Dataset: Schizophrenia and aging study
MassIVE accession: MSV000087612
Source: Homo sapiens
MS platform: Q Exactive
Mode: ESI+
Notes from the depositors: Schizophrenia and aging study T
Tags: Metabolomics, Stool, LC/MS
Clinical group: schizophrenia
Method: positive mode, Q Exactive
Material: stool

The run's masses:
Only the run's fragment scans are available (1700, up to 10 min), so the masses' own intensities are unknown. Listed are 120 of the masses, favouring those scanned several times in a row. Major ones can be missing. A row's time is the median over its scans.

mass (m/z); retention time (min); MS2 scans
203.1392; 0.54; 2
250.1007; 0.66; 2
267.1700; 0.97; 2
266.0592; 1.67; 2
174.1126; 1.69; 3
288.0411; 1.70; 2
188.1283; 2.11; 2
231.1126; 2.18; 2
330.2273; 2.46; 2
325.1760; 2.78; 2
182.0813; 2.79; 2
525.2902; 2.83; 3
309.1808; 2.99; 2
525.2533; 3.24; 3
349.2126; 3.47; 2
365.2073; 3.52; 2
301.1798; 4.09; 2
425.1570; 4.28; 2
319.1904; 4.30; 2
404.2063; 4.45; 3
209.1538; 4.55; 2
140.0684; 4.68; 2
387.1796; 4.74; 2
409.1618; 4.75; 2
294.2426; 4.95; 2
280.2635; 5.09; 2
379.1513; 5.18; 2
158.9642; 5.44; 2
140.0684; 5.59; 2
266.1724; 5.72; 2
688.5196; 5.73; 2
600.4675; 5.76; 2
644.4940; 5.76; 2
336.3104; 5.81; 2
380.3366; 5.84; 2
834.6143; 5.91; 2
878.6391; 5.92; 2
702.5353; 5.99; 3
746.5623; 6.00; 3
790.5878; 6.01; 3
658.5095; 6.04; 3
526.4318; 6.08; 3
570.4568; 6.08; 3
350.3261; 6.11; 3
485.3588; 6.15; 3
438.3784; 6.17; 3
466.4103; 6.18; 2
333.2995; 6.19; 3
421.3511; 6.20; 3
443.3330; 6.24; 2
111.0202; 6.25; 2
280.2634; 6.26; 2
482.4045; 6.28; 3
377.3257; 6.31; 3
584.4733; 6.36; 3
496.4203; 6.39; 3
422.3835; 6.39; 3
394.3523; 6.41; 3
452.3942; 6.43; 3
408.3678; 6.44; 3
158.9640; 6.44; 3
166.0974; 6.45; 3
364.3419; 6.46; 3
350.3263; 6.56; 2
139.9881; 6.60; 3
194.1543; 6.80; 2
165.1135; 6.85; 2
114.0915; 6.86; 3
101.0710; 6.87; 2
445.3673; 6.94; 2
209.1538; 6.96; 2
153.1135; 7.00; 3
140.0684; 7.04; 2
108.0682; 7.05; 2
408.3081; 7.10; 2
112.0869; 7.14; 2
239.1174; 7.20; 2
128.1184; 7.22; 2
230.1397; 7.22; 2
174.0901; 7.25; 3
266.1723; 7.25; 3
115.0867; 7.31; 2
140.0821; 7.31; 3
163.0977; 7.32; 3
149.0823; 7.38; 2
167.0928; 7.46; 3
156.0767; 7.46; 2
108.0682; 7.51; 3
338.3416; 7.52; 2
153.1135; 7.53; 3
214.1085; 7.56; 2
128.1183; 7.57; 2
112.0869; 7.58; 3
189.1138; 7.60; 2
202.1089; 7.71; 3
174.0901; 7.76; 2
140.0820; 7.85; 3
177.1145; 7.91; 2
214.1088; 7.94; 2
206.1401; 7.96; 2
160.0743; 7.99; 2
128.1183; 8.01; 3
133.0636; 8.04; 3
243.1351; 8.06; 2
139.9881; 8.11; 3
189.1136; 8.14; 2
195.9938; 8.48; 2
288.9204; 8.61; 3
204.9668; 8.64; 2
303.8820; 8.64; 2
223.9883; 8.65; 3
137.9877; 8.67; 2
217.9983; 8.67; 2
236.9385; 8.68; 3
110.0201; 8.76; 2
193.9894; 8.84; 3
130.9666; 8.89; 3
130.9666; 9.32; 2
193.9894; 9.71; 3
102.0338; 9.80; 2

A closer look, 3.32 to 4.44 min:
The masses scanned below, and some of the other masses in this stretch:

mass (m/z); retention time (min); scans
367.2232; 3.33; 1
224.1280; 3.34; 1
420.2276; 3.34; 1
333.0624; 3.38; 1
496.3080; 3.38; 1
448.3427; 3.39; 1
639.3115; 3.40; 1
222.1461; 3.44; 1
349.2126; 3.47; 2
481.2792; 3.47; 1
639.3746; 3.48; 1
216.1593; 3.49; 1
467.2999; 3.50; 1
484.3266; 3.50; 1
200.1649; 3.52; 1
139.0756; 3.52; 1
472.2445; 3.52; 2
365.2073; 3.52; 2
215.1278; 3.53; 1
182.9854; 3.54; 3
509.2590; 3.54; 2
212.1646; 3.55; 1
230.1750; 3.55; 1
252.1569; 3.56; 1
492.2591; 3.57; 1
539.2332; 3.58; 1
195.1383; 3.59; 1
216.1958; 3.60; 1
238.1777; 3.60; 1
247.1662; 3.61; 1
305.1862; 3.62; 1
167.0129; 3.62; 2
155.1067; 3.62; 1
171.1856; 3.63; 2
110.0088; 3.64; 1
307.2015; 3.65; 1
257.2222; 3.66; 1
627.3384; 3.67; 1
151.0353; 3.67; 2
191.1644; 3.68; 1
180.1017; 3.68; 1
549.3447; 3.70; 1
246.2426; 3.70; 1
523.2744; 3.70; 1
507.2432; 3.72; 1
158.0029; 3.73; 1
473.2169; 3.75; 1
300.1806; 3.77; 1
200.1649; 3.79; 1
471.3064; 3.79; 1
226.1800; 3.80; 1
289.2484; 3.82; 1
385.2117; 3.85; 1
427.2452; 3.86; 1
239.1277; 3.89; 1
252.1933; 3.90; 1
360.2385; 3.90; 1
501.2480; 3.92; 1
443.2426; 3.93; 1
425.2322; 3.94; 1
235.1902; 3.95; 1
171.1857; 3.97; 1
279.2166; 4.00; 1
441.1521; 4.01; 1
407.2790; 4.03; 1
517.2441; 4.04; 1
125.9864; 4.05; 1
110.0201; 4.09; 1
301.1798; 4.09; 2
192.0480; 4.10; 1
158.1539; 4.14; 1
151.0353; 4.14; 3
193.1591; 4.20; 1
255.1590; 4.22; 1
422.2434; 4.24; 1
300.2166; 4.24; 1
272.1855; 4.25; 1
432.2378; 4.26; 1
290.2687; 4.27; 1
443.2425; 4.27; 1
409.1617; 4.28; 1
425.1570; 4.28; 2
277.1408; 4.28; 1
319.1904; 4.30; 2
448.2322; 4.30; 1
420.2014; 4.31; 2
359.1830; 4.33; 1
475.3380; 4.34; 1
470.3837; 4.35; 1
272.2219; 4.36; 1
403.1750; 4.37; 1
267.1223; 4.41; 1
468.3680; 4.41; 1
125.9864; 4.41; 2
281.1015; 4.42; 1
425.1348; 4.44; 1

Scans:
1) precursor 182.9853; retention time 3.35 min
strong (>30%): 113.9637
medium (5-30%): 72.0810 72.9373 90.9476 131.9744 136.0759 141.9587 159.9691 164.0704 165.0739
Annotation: Reads as inorganic or metal-containing ion.

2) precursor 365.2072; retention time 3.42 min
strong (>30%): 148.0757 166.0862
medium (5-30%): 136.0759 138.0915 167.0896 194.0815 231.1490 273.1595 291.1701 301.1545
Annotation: Best ion formula, uncertain: C19H29N2O5+.
Fragment ions: 301.1545 C17H21N2O3+; 291.1701 C16H23N2O3+ (loss of C3H6O2); 273.1595 C16H21N2O2+ (loss of C3H8O3); 231.1490 C14H19N2O+ (loss of C5H10O4); 194.0815 C10H12NO3+ (loss of C9H17NO2); 166.0862 C9H12NO2+ (loss of C10H17NO3); 148.0757 C9H10NO+; 138.0915 C8H12NO+; 136.0759 C8H10NO+

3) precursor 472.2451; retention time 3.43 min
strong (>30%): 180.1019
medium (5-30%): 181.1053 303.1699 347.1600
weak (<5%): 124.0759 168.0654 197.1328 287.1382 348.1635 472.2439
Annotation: C25H34N3O6+; most likely C25H33N3O6 as [M+H]+. No structure assigned. A better scan would help confirm this.
Fragment ions: 472.2439 C25H34N3O6+ precursor; 347.1600 C18H23N2O5+ (loss of C7H11NO); 303.1699 C17H23N2O3+ (loss of C8H11NO3); 180.1019 C10H14NO2+; 168.0654 C8H10NO3+; 124.0759 C7H10NO+

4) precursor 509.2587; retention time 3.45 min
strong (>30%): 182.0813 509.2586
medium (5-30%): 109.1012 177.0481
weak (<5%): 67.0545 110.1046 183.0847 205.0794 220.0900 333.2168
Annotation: Tentatively O=C1C2C3CC(O)C(C3)C2C(=O)N1CC1CCCCC1CN1CCN(c2nsc3ccccc23)CC1 or a related isomer (C28H36N4O3S, [M+H]+).
Fragment ions: 509.2586 C28H37N4O3S+ precursor; 333.2168 C19H29N2O3+ (loss of C9H8N2S); 220.0900 C11H14N3S+; 205.0794 C11H13N2S+; 182.0813 C9H12NO3+; 177.0481 C9H9N2S+; 109.1012 C8H13+; 67.0545 C5H7+

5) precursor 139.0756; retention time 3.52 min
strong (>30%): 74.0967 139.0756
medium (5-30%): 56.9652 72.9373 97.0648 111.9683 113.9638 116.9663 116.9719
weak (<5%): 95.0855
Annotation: Best ion formula, uncertain: C8H11O2+. The call may need more than this one scan.

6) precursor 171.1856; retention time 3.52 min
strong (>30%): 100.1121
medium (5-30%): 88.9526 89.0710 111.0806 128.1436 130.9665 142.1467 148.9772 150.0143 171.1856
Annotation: C10H23N2+; most likely C10H22N2 as [M+H]+. No structure assigned.
Chance of each structure for C10H22N2 [M+H]+: N,N,N',N'-tetraethylethene-1,2-diamine, CCN(C=CN(CC)CC)CC 17%; something else 83%
Fragment ions: 171.1856 C10H23N2+ precursor; 128.1436 C8H18N+ (loss of C2H5N); 100.1121 C6H14N+ (loss of C4H9N)

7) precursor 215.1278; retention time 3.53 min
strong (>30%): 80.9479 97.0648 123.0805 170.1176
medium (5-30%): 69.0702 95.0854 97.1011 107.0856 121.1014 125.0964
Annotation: C11H19O4+; most likely C11H18O4 as [M+H]+. No structure assigned.
Fragment ions: 125.0964 C8H13O+ (loss of C3H6O3); 123.0805 C8H11O+ (loss of C3H8O3); 121.1014 C9H13+ (loss of C2H6O4); 107.0856 C8H11+ (loss of C3H8O4); 97.1011 C7H13+ (loss of C4H6O4); 97.0648 C6H9O+ (loss of C5H10O3); 95.0854 C7H11+ (loss of C4H8O4); 69.0702 C5H9+ (loss of C6H10O4)

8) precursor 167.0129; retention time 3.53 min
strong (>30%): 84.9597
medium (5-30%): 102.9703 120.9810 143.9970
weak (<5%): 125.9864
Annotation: Reads as inorganic or metal-containing ion.

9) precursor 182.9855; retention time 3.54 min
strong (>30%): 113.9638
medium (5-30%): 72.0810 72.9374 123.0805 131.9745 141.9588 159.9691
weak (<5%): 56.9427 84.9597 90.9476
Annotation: Reads as inorganic or metal-containing ion.

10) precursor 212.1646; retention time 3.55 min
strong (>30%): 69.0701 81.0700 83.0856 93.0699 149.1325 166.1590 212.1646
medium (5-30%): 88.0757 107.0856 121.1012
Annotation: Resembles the [M+H-H2O]+ spectrum of Dodecanedioic acid (O=C(O)CCCCCCCCCCC(=O)O, m/z 213.1485); the precursor differs by +HN -O. That gives C12H22NO2+. Treat the relationship as a lead only.
Fragment ions: 212.1646 C12H22NO2+ precursor; 166.1590 C11H20N+ (loss of CH2O2); 149.1325 C11H17+ (loss of CH5NO2); 121.1012 C9H13+ (loss of C3H9NO2); 107.0856 C8H11+ (loss of C4H11NO2); 93.0699 C7H9+ (loss of C5H13NO2); 88.0757 C4H10NO+ (loss of C8H12O); 83.0856 C6H11+ (loss of C6H11NO2); 81.0700 C6H9+ (loss of C6H13NO2); 69.0701 C5H9+ (loss of C7H13NO2)

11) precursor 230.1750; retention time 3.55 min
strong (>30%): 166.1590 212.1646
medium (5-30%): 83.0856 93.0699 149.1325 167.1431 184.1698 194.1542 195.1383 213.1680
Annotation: C12H24NO3+; most likely C12H23NO3 as [M+H]+. No structure assigned.
Chance of each structure for C12H23NO3 [M+H]+: 12-amino-12-oxododecanoic acid, NC(=O)CCCCCCCCCCC(=O)O (in silico) 21%; something else 79%
Fragment ions: 212.1646 C12H22NO2+ (loss of H2O); 195.1383 C12H19O2+ (loss of H2O + NH3); 194.1542 C12H20NO+ (loss of 2 H2O); 184.1698 C11H22NO+ (loss of CH2O2); 167.1431 C11H19O+ (loss of CH5NO2); 166.1590 C11H20N+ (loss of CH2O2 + H2O); 149.1325 C11H17+; 93.0699 C7H9+; 83.0856 C6H11+ (loss of C6H13NO3)

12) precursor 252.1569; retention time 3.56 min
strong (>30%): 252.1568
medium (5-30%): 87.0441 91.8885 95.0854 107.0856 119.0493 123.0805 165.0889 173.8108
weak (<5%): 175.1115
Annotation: Elutes with scan 11, and the two masses fit one molecule, C12H23NO3, as [M+H]+ there and [M+Na]+ here. The ion is then C12H23NNaO3+.
Fragment ions: 252.1568 C12H23NNaO3+ precursor; 175.1115 C12H15O+; 165.0889 C8H14NaO2+ (loss of C4H9NO); 123.0805 C8H11O+; 119.0493 C8H7O+; 107.0856 C8H11+; 95.0854 C7H11+ (loss of C5H12NNaO3); 87.0441 C4H7O2+ (loss of C8H16NNaO)

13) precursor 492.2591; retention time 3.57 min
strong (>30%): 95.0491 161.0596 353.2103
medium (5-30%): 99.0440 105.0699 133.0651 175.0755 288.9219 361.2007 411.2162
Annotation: Best ion formula, uncertain: C26H38NO8+.
Chance of each structure for C26H34O8 [M+NH4]+: CC1(C)OC2CC(=O)OCC23C1CC(=O)C1(C)C3CCC2(C)C(C3CCOC3)OC(=O)C3OC321 14%; CC(=O)OC(CC1CCC(=O)OC1(C)C)C1(C)CCCC2(C)C(c3ccoc3)OC(=O)C3OC312 11%; CC1(C)OC(=O)CC(O)C2(C)C1CC(O)C1(C)C2CCC2(C)C(c3ccoc3)OC(=O)C3OC321 5%; something else 70%
Fragment ions: 411.2162 C25H31O5+; 361.2007 C21H29O5+ (loss of C5H9NO3); 353.2103 C23H29O3+ (loss of C3H9NO5); 175.0755 C11H11O2+; 161.0596 C10H9O2+; 133.0651 C9H9O+; 105.0699 C8H9+; 99.0440 C5H7O2+; 95.0491 C6H7O+

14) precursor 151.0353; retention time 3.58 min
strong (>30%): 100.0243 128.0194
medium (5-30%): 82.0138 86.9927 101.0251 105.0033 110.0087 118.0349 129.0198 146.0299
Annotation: Reads as magnesium adduct ion (MgC5H7N2O2+).

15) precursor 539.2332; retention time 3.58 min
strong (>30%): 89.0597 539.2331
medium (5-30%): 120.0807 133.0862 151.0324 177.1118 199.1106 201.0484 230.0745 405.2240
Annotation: Small ions: 133.0862 C6H13O3+, 120.0807 C8H10N+, 89.0597 C4H9O2+. Formula: undetermined. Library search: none.

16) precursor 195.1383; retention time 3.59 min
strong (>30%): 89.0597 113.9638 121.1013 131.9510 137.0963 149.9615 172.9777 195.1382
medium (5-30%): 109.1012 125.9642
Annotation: C12H19O2+; most likely C12H18O2 as [M+H]+. No structure assigned.
Fragment ions: 195.1382 C12H19O2+ precursor; 137.0963 C9H13O+ (loss of C3H6O); 121.1013 C9H13+ (loss of C3H6O2); 109.1012 C8H13+ (loss of C4H6O2)

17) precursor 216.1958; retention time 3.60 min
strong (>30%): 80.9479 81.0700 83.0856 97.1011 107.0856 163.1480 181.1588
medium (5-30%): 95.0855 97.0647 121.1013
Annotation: Composition C12H26NO2+; not identified further.
Fragment ions: 181.1588 C12H21O+ (loss of H2O + NH3); 163.1480 C12H19+ (loss of 2 H2O + NH3); 121.1013 C9H13+; 107.0856 C8H11+; 97.1011 C7H13+ (loss of C5H13NO2); 97.0647 C6H9O+; 95.0855 C7H11+; 83.0856 C6H11+ (loss of C6H15NO2); 81.0700 C6H9+

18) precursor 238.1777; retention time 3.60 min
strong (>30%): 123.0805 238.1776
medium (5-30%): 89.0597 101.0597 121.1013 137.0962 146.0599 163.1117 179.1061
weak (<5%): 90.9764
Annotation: Composition C12H25NNaO2+; not identified further. Another ion of the same compound would help confirm this.
Fragment ions: 238.1776 C12H25NNaO2+ precursor; 137.0962 C9H13O+; 123.0805 C8H11O+; 121.1013 C9H13+; 101.0597 C5H9O2+ (loss of C7H16NNa)

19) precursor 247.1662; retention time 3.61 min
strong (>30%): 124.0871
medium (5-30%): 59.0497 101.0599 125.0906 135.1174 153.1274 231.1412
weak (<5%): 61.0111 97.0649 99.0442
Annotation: Best ion formula, uncertain: C12H19N6+. A better scan would help confirm this.
Fragment ions: 124.0871 C6H10N3+ (loss of C6H9N3)

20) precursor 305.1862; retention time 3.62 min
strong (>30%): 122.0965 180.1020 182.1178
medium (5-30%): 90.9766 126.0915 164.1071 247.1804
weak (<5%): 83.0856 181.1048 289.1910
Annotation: Composition C17H25N2O3+; not identified further. May be an in-source fragment.
Fragment ions: 247.1804 C15H23N2O+ (loss of C2H2O2); 182.1178 C10H16NO2+ (loss of C7H9NO); 180.1020 C10H14NO2+ (loss of C7H11NO); 164.1071 C10H14NO+ (loss of C7H11NO2); 126.0915 C7H12NO+ (loss of C10H13NO2); 122.0965 C8H12N+ (loss of C9H13NO3); 83.0856 C6H11+

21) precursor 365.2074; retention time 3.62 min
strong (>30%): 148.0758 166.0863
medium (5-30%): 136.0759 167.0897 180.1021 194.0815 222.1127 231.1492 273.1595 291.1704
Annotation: Best ion formula, uncertain: C19H29N2O5+.
Fragment ions: 291.1704 C16H23N2O3+ (loss of C3H6O2); 273.1595 C16H21N2O2+ (loss of C3H8O3); 231.1492 C14H19N2O+ (loss of C5H10O4); 222.1127 C12H16NO3+ (loss of C7H13NO2); 194.0815 C10H12NO3+ (loss of C9H17NO2); 180.1021 C10H14NO2+ (loss of C9H15NO3); 166.0863 C9H12NO2+ (loss of C10H17NO3); 148.0758 C9H10NO+; 136.0759 C8H10NO+

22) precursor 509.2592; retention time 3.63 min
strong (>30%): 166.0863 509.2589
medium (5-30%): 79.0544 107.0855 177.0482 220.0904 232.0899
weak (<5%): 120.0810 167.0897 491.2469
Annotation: C28H37N4O3S+; most likely C28H36N4O3S as [M+H]+. No structure assigned.
Chance of each structure for C28H36N4O3S [M+H]+: O=C1C2C3CCC(C3)C2C(=O)N1CC1CCCC(O)C1CN1CCN(c2nsc3ccccc23)CC1 (in silico) 13%; O=C1C2C3CC(O)C(C3)C2C(=O)N1CC1CCCCC1CN1CCN(c2nsc3ccccc23)CC1 7%; O=C1C2C3CCC(C3O)C2C(=O)N1CC1CCCCC1CN1CCN(c2nsc3ccccc23)CC1 6%; O=C1C2C3CCC(C3)C2C(=O)N1CC1CCCCC1C[N+]1([O-])CCN(c2nsc3ccccc23)CC1 3%; something else 71%
Fragment ions: 509.2589 C28H37N4O3S+ precursor; 491.2469 C28H35N4O2S+ (loss of H2O); 232.0899 C12H14N3S+; 220.0904 C11H14N3S+; 177.0482 C9H9N2S+; 166.0863 C9H12NO2+; 120.0810 C8H10N+; 107.0855 C8H11+; 79.0544 C6H7+

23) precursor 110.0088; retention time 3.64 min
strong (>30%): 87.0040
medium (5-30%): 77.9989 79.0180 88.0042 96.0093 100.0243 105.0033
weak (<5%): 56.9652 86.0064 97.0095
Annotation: Reads as magnesium adduct ion (MgC3H4NO2+).

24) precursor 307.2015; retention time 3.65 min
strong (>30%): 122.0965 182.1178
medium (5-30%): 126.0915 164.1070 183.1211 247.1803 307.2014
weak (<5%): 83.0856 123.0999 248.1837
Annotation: Best ion formula, uncertain: C17H27N2O3+.
Fragment ions: 307.2014 C17H27N2O3+ precursor; 247.1803 C15H23N2O+ (loss of C2H4O2); 182.1178 C10H16NO2+ (loss of C7H11NO); 164.1070 C10H14NO+ (loss of C7H13NO2); 126.0915 C7H12NO+ (loss of C10H15NO2); 122.0965 C8H12N+ (loss of C9H15NO3); 83.0856 C6H11+

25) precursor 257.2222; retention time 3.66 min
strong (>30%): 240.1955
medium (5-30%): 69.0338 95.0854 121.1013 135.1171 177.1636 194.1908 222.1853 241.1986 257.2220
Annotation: C14H29N2O2+; most likely C14H28N2O2 as [M+H]+. No structure assigned.
Chance of each structure: tetradecanediamide, NC(=O)CCCCCCCCCCCCC(N)=O as [M+H]+ 44%; 13-cyanotridecanoic acid, N#CCCCCCCCCCCCCC(=O)O as [M+NH4]+ 7%; something else 49%
Fragment ions: 257.2220 C14H29N2O2+ precursor; 240.1955 C14H26NO2+ (loss of NH3); 222.1853 C14H24NO+ (loss of H2O + NH3); 194.1908 C13H24N+ (loss of CH5NO2); 177.1636 C13H21+; 135.1171 C10H15+; 121.1013 C9H13+; 95.0854 C7H11+ (loss of C7H18N2O2); 69.0338 C4H5O+ (loss of C10H24N2O)

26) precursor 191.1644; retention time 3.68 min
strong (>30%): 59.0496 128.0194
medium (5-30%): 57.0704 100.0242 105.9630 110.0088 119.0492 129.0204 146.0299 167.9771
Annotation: C10H23O3+; most likely C10H22O3 as [M+H]+. No structure assigned.
Chance of each structure for C10H22O3 [M+H]+: 1-(1-butoxypropan-2-yloxy)propan-2-ol, CCCCOCC(C)OCC(C)O 27%; 2-(2-butoxypropoxy)propan-1-ol, CCCCOC(C)COC(C)CO 5%; 3-(3-butoxypropoxy)propan-1-ol, CCCCOCCCOCCCO (in silico) 3%; 1-(2-butoxypropoxy)propan-2-ol, CCCCOC(C)COCC(C)O 3%; something else 62%
Fragment ions: 59.0496 C3H7O+ (loss of C7H16O2); 57.0704 C4H9+ (loss of C6H14O3)

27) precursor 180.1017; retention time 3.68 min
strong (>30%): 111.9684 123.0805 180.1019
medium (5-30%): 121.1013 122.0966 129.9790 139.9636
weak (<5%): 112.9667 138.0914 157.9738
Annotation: Composition C10H14NO2+; not identified further. May be an in-source fragment.
Fragment ions: 180.1019 C10H14NO2+ precursor; 138.0914 C8H12NO+ (loss of C2H2O); 123.0805 C8H11O+ (loss of C2H3NO); 122.0966 C8H12N+ (loss of C2H2O2); 121.1013 C9H13+ (loss of CHNO2)

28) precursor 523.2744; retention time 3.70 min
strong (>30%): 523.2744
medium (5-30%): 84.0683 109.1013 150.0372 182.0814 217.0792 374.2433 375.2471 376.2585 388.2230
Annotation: Small ions: 109.1013 C8H13+. Formula: undetermined. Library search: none.

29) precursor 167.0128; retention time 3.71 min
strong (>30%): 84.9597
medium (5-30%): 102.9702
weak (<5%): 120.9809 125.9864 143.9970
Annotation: Reads as inorganic or metal-containing ion.

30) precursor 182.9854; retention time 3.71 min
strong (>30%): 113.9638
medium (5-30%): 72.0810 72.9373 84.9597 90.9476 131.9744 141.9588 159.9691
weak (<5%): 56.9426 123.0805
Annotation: Reads as inorganic or metal-containing ion.

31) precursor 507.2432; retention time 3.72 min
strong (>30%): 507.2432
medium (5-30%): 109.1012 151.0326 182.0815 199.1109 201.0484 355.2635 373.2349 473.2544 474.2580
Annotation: Small ions: 109.1012 C8H13+. Formula: undetermined. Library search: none.

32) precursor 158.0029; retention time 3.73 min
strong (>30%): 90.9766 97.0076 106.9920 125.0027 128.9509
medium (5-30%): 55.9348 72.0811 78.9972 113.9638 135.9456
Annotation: Formula: undetermined. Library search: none.

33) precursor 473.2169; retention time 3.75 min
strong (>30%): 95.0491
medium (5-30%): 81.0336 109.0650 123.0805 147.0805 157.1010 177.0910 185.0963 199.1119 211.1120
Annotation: C26H33O8+; most likely C26H32O8 as [M+H]+. No structure assigned. A better scan would help confirm this.
Chance of each structure for C26H32O8 [M+H]+: deoxylimonoic acid, CC1=C2CC(=O)OC(c3ccoc3)C2(C)CCC1C12COC(=O)CC1OC(C)(C)C2CC(=O)O 21%; C=C1C2CCC3(C)C(c4ccoc4)OC(=O)CC13OC1CC(=O)OC(C)(C)C(C(=O)OC)C12C 5%; CC1(C)OC2CC(=O)OCC23C1CC(=O)C1(C)C3CCC2(C)C(c3ccoc3)OC(=O)CC21O 3%; C=C1C2CCC3(C)C(c4ccoc4)OC(=O)CC13OC1CC(=O)C(C)(C)C(C(O)C(=O)O)C12C 3%; something else 68%
Fragment ions: 211.1120 C15H15O+; 199.1119 C14H15O+; 185.0963 C13H13O+; 177.0910 C11H13O2+; 157.1010 C12H13+; 147.0805 C10H11O+; 123.0805 C8H11O+; 109.0650 C7H9O+; 95.0491 C6H7O+; 81.0336 C5H5O+

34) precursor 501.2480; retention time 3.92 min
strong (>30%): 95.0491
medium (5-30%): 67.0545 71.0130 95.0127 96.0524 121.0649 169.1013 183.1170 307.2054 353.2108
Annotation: Composition C28H37O8+; not identified further.
Fragment ions: 353.2108 C23H29O3+ (loss of C5H8O5); 307.2054 C22H27O+ (loss of C6H10O7); 183.1170 C14H15+; 169.1013 C13H13+; 121.0649 C8H9O+; 95.0491 C6H7O+; 95.0127 C5H3O2+; 71.0130 C3H3O2+; 67.0545 C5H7+

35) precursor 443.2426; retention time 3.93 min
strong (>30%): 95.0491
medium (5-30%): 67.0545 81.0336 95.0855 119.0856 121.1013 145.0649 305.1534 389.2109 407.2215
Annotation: Composition C26H35O6+; not identified further.
Fragment ions: 407.2215 C26H31O4+ (loss of 2 H2O); 389.2109 C26H29O3+ (loss of 3 H2O); 145.0649 C10H9O+; 121.1013 C9H13+; 119.0856 C9H11+; 95.0855 C7H11+; 95.0491 C6H7O+; 81.0336 C5H5O+; 67.0545 C5H7+

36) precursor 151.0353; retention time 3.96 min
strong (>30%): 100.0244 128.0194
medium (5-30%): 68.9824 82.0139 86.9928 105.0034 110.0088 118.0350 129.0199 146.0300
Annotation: Reads as magnesium adduct ion (MgC5H7N2O2+).

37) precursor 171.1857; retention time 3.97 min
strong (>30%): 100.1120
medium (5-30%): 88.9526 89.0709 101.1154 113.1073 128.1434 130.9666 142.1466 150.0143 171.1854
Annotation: C10H23N2+; most likely C10H22N2 as [M+H]+. No structure assigned.
Chance of each structure for C10H22N2 [M+H]+: N,N,N',N'-tetraethylethene-1,2-diamine, CCN(C=CN(CC)CC)CC 17%; something else 83%
Fragment ions: 171.1854 C10H23N2+ precursor; 128.1434 C8H18N+ (loss of C2H5N); 113.1073 C6H13N2+ (loss of C4H10); 100.1120 C6H14N+ (loss of C4H9N)

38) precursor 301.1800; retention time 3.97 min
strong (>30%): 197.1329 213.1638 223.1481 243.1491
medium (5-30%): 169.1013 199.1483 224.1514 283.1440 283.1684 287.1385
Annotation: C19H25O3+; most likely C19H24O3 as [M+H]+. No structure assigned.
Chance of each structure for C19H24O3 [M+H]+: Cc1ccc2c(c1)C=CC(C)C2CCC1CC(O)CC(=O)O1 41%; 6-[(E)-2-(2-cyclohexylphenyl)ethenyl]-4-hydroxyoxan-2-one, O=C1CC(O)CC(C=Cc2ccccc2C2CCCCC2)O1 4%; something else 55%
Fragment ions: 283.1684 C19H23O2+ (loss of H2O); 223.1481 C17H19+ (loss of C2H6O3); 213.1638 C16H21+ (loss of C3H4O3); 199.1483 C15H19+ (loss of C4H6O3); 197.1329 C15H17+ (loss of C4H8O3); 169.1013 C13H13+ (loss of C6H12O3)

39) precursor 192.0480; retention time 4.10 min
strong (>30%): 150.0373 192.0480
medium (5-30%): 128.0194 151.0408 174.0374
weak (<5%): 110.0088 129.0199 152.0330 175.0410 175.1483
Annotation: C10H10NOS+; most likely C10H9NOS as [M+H]+. No structure assigned.
Fragment ions: 192.0480 C10H10NOS+ precursor; 174.0374 C10H8NS+ (loss of H2O); 150.0373 C8H8NS+ (loss of C2H2O)

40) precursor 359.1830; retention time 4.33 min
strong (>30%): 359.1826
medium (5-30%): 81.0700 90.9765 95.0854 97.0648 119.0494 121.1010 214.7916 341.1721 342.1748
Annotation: Best ion formula, uncertain: C19H28NaO5+.
Fragment ions: 359.1826 C19H28NaO5+ precursor; 341.1721 C19H26NaO4+ (loss of H2O); 121.1010 C9H13+; 119.0494 C8H7O+; 97.0648 C6H9O+; 95.0854 C7H11+; 81.0700 C6H9+

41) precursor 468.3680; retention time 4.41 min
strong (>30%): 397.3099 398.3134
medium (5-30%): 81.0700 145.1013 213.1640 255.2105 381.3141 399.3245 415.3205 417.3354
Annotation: Likely trihydroxycholestanoic acid, CC(CCCC(C)C1CCC2C3C(O)CC4CC(O)CCC4(C)C3CC(O)C12C)C(=O)O (C27H46O5, [M+NH4]+).
Chance of each structure for C27H46O5 [M+NH4]+: trihydroxycholestanoic acid, CC(CCCC(C)C1CCC2C3C(O)CC4CC(O)CCC4(C)C3CC(O)C12C)C(=O)O 73%; CC(CCCC(C)C1CC(O)C2C3C(O)CC4CC(O)CCC4(C)C3CCC12C)C(=O)O 3%; something else 24%
Fragment ions: 415.3205 C27H43O3+ (loss of 2 H2O + NH3); 397.3099 C27H41O2+; 255.2105 C19H27+; 213.1640 C16H21+; 145.1013 C11H13+; 81.0700 C6H9+

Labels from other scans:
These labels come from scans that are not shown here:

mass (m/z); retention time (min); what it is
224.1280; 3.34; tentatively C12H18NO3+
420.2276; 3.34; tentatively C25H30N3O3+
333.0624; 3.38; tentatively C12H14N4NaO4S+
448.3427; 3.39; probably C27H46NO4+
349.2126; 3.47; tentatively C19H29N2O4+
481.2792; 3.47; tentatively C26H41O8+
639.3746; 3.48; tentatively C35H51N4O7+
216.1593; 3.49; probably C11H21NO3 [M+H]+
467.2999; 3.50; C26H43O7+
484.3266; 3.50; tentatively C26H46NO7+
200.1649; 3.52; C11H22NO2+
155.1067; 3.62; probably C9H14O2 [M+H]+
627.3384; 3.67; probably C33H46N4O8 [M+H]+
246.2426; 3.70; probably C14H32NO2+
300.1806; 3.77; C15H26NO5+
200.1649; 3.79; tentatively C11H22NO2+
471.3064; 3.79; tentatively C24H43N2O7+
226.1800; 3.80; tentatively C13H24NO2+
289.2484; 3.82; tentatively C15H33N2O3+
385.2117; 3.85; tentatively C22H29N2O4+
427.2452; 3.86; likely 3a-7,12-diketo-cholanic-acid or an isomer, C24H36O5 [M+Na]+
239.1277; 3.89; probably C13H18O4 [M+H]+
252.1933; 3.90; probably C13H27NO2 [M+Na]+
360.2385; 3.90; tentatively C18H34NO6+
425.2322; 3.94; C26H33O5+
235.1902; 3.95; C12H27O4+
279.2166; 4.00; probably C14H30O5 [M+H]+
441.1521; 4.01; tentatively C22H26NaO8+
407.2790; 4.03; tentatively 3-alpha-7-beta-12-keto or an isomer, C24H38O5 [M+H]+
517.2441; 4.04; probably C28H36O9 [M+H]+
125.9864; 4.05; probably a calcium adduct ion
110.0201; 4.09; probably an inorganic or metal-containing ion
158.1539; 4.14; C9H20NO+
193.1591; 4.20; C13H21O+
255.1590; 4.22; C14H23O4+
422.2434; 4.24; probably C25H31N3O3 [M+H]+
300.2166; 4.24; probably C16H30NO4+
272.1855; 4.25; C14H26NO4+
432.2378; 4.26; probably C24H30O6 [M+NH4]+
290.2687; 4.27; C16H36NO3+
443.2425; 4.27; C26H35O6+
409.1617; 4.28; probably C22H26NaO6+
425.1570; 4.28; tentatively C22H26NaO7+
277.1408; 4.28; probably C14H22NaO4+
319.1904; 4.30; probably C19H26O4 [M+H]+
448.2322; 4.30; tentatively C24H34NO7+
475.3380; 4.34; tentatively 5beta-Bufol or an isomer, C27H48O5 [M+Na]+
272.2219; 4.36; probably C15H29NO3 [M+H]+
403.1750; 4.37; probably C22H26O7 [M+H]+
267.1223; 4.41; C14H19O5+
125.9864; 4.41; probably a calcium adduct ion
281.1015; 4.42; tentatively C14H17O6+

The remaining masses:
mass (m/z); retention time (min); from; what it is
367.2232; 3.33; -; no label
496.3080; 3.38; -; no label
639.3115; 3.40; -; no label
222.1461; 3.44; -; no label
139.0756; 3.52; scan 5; tentatively C8H11O2+
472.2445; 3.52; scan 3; probably C25H33N3O6 [M+H]+
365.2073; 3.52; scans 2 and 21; tentatively C19H29N2O5+
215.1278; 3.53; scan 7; probably C11H18O4 [M+H]+
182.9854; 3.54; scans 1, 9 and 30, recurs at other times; probably an inorganic or metal-containing ion (perhaps background, or a peak's tail)
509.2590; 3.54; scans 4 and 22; tentatively O=C1C2C3CC(O)C(C3)C2C(=O)N1CC1CCCCC1CN1CCN(c2nsc3ccccc23)CC1 or an isomer, C28H36N4O3S [M+H]+
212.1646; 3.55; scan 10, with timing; probably [M+H-H2O]+ of the molecule that gives 230.1750 (C12H23NO3)
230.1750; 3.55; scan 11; probably C12H23NO3 [M+H]+
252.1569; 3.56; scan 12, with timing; probably [M+Na]+ of the molecule that gives 230.1750 (C12H23NO3)
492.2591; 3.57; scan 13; tentatively C26H38NO8+
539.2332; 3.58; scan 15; no label
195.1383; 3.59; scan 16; probably C12H18O2 [M+H]+
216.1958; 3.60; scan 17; C12H26NO2+
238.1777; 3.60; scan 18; probably C12H25NNaO2+
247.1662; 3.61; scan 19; tentatively C12H19N6+
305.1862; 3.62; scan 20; probably C17H25N2O3+
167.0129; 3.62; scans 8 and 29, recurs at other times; probably an inorganic or metal-containing ion (perhaps background, or a peak's tail)
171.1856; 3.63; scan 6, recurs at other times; probably C10H22N2 [M+H]+ (perhaps background, or a peak's tail)
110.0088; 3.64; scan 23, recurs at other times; probably a magnesium adduct ion (perhaps background, or a peak's tail)
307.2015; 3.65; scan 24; tentatively C17H27N2O3+
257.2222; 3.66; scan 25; probably C14H28N2O2 [M+H]+
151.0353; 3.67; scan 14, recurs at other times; probably a magnesium adduct ion (perhaps background, or a peak's tail)
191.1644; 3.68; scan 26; probably C10H22O3 [M+H]+
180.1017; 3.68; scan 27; C10H14NO2+
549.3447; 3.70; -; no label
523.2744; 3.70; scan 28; no label
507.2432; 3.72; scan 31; no label
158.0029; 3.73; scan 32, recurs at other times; no label (perhaps background, or a peak's tail)
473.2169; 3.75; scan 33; probably C26H32O8 [M+H]+
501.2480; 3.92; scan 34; C28H37O8+
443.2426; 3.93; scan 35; C26H35O6+
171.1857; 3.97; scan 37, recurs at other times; probably C10H22N2 [M+H]+ (perhaps background, or a peak's tail)
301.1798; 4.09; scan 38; probably C19H24O3 [M+H]+
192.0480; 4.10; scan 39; probably C10H9NOS [M+H]+
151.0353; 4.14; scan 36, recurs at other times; probably a magnesium adduct ion (perhaps background, or a peak's tail)
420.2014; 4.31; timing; probably [M+NH4]+ of the molecule that gives 403.1750 (C22H26O7)
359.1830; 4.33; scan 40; tentatively C19H28NaO5+
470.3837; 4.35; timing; probably [M+NH4]+ of the molecule that gives 475.3380 (tentatively 5beta-Bufol or an isomer)
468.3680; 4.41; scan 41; likely trihydroxycholestanoic acid, C27H46O5 [M+NH4]+
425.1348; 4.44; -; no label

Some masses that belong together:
- At 3.55 min, 3 masses probably come from one molecule, C12H23NO3: 230.1750 [M+H]+, 252.1569 [M+Na]+ and 212.1646 [M+H-H2O]+.
- At 4.34 min, 2 masses probably come from one molecule, tentatively 5beta-Bufol or an isomer (C27H48O5): 475.3380 [M+Na]+ and 470.3837 [M+NH4]+.
- At 4.37 min, 2 masses probably come from one molecule, C22H26O7: 403.1750 [M+H]+ and 420.2014 [M+NH4]+.